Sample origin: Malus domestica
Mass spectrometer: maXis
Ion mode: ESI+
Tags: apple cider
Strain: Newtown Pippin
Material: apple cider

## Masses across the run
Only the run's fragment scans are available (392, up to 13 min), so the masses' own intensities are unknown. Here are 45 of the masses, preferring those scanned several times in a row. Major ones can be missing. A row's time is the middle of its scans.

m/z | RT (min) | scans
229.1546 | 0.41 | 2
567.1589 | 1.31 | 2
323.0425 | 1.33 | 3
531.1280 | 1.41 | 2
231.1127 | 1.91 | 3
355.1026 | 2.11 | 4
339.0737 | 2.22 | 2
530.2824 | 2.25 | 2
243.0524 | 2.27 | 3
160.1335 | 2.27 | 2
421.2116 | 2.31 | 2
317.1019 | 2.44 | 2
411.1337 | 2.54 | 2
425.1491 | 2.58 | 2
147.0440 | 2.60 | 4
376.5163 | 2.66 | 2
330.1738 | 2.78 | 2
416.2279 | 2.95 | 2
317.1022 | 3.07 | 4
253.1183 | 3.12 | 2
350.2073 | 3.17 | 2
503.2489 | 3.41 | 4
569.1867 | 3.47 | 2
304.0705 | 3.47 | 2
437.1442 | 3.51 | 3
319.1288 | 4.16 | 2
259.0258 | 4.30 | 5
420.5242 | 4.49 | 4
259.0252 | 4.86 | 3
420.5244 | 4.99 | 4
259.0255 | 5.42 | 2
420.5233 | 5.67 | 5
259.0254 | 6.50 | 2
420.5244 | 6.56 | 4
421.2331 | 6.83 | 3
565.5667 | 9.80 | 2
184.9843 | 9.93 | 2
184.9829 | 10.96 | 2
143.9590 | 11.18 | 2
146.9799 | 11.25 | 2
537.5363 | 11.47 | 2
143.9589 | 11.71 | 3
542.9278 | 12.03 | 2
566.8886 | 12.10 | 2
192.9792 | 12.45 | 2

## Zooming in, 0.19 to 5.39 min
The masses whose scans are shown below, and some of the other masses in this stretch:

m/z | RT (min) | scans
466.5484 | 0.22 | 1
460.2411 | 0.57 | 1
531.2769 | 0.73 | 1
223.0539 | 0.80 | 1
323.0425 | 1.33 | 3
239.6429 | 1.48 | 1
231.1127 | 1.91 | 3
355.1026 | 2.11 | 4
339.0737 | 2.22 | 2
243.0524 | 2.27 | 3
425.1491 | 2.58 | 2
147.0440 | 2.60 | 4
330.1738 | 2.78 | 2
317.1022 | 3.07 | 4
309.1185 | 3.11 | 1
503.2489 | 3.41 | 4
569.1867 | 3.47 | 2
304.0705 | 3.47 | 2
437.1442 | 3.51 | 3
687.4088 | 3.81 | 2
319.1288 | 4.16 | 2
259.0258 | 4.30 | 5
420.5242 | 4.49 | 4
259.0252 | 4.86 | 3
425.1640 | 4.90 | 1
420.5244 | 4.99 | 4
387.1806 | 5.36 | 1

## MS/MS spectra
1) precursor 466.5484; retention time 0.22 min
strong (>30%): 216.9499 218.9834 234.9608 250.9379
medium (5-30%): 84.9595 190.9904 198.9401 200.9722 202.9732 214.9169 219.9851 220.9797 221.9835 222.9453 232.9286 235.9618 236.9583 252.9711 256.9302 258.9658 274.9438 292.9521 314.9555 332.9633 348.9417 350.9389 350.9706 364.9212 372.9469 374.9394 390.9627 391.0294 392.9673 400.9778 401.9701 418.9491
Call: Likely inorganic or metal-containing ion.

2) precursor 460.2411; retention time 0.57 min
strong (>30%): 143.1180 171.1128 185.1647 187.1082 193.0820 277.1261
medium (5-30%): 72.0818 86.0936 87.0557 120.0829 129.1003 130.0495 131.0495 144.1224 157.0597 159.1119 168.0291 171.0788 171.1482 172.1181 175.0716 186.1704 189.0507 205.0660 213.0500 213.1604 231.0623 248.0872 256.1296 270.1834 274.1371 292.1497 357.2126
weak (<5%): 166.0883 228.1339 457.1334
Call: Ion formula probably C19H34N5O8+.
Peak formulas, by exact mass: m/z 87.0557 C3H7N2O+ | m/z 130.0495 C5H8NO3+ | m/z 131.0495 C9H7O+ | m/z 143.1180 C7H15N2O+ | m/z 159.1119 C7H15N2O2+ | m/z 168.0291 C7H6NO4+ | m/z 171.1128 C8H15N2O2+ | m/z 171.1482 C9H19N2O+ | m/z 175.0716 C6H11N2O4+ | m/z 185.1647 C10H21N2O+ | m/z 187.1082 C8H15N2O3+ | m/z 189.0507 C6H9N2O5+ | m/z 193.0820 C6H13N2O5+ | m/z 213.0500 C8H9N2O5+ | m/z 213.1604 C11H21N2O2+ | m/z 228.1339 C10H18N3O3+ | m/z 248.0872 C8H14N3O6+ | m/z 256.1296 C11H18N3O4+ | m/z 270.1834 C16H22N4+• | m/z 292.1497 C11H22N3O6+ | m/z 357.2126 C16H29N4O5+

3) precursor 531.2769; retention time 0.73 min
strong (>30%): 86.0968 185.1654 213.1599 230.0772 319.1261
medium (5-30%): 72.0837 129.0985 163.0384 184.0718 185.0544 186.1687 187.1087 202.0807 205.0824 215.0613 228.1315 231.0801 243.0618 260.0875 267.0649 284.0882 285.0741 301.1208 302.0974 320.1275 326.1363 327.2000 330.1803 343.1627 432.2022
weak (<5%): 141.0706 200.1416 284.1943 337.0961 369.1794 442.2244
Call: Ion formula probably C22H39N6O9+. This spectrum alone may not be enough to confirm it.
Peak formulas, by exact mass: m/z 86.0968 C5H12N+ | m/z 141.0706 C11H9+ | m/z 163.0384 C9H7O3+ | m/z 184.0718 C7H10N3O3+ | m/z 185.1654 C10H21N2O+ | m/z 213.1599 C11H21N2O2+ | m/z 230.0772 C8H12N3O5+ | m/z 260.0875 C9H14N3O6+ | m/z 267.0649 C16H11O4+ | m/z 284.0882 C11H14N3O6+ | m/z 285.0741 C14H11N3O4+• | m/z 302.0974 C11H16N3O7+ | m/z 319.1261 C13H21NO8+•

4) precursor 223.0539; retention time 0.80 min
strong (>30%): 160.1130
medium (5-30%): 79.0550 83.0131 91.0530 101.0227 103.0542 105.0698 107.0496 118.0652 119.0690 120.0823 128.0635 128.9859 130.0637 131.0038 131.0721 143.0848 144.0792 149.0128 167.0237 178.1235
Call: Fragments with one fitting formula: 118.0652 C8H8N+, 107.0496 C7H7O+, 105.0698 C8H9+, 103.0542 C8H7+, 83.0131 C4H3O2+.

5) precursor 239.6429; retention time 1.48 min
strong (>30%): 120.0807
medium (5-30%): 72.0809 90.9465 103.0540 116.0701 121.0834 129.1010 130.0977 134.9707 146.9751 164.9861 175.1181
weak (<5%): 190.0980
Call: Unassigned.

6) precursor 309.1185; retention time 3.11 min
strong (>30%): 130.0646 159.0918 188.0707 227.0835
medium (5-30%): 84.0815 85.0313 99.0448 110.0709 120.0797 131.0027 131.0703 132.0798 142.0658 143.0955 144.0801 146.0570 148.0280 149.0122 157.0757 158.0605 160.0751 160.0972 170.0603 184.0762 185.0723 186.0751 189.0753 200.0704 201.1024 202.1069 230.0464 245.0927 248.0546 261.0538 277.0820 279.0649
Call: Fragments with one fitting formula: 160.0751 C10H10NO+, 157.0757 C10H9N2+, 130.0646 C9H8N+, 110.0709 C5H8N3+.

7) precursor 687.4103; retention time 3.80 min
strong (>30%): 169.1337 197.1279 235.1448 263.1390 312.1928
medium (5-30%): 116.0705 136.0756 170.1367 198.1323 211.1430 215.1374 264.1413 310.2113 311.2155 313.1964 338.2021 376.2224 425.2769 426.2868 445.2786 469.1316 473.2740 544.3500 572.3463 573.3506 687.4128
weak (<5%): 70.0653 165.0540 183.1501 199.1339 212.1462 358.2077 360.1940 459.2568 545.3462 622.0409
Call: Ion C35H55N6O8+, likely [M+H]+ of C35H54N6O8; structure open. Class: Polypeptides.
Structure candidates for C35H54N6O8 [M+H]+, most likely first: CC(C)CC(NC(=O)C(NC(=O)C(N)Cc1ccc(O)cc1)C(C)C)C(=O)N1CCCC1C(=O)NC(C(=O)N1CCCC1C(=O)O)C(C)C (in silico): 0.08 | CCC(C)C(NC(=O)C(NC(=O)C(N)Cc1ccc(O)cc1)C(C)C)C(=O)N1CCCC1C(=O)NC(C(=O)N1CCCC1C(=O)O)C(C)C (in silico): 0.03 | other: 0.89
Peak formulas, by exact mass: m/z 116.0705 C5H10NO2+ | m/z 136.0756 C8H10NO+ | m/z 169.1337 C9H17N2O+ | m/z 197.1279 C10H17N2O2+ | m/z 235.1448 C13H19N2O2+ | m/z 263.1390 C14H19N2O3+ | m/z 312.1928 C17H28O5+• | m/z 338.2021 C12H28N5O6+ | m/z 358.2077 C15H28N5O5+ | m/z 376.2224 C20H30N3O4+ | m/z 426.2868 C24H36N5O2+ | m/z 445.2786 C23H41O8+ | m/z 459.2568 C19H35N6O7+ | m/z 473.2740 C25H37N4O5+ | m/z 544.3500 C29H46N5O5+ | m/z 687.4128 C35H55N6O8+ precursor

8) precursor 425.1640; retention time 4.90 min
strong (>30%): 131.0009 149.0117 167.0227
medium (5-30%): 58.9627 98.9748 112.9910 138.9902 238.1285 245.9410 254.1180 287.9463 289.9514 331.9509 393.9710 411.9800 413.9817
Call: Formula candidates: C20H27FN2O5P+ 0.85. If right, neutral C20H26FN2O5P, [M+H]+.

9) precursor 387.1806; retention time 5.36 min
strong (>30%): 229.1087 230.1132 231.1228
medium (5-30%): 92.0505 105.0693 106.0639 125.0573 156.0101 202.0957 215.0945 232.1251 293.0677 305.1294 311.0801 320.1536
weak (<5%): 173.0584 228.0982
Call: Ion formula C22H27O6+; adduct and structure open. This scan alone may not settle the call.

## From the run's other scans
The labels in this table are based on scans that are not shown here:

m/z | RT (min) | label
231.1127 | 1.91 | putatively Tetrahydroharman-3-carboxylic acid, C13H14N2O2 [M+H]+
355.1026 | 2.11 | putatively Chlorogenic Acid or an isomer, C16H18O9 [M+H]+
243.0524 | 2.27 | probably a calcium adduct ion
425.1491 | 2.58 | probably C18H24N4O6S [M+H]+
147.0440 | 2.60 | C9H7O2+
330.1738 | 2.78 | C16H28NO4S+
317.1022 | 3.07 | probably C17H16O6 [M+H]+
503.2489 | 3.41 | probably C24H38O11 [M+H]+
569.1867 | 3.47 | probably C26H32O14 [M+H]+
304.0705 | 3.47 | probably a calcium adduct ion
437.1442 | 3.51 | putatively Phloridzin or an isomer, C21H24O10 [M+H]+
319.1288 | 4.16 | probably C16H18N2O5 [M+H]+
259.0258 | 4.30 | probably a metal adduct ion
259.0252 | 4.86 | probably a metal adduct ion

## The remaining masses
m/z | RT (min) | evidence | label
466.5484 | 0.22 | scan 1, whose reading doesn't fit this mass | unlabelled
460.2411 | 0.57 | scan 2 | tentatively C19H34N5O8+
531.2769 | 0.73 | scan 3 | tentatively C22H39N6O9+
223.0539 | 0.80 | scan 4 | unlabelled
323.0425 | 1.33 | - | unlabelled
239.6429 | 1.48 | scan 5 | unlabelled
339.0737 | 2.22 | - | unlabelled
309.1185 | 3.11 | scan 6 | unlabelled
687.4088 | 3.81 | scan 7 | probably C35H54N6O8 [M+H]+
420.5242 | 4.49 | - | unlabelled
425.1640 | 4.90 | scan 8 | unlabelled
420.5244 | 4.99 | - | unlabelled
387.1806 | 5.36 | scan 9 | probably C22H27O6+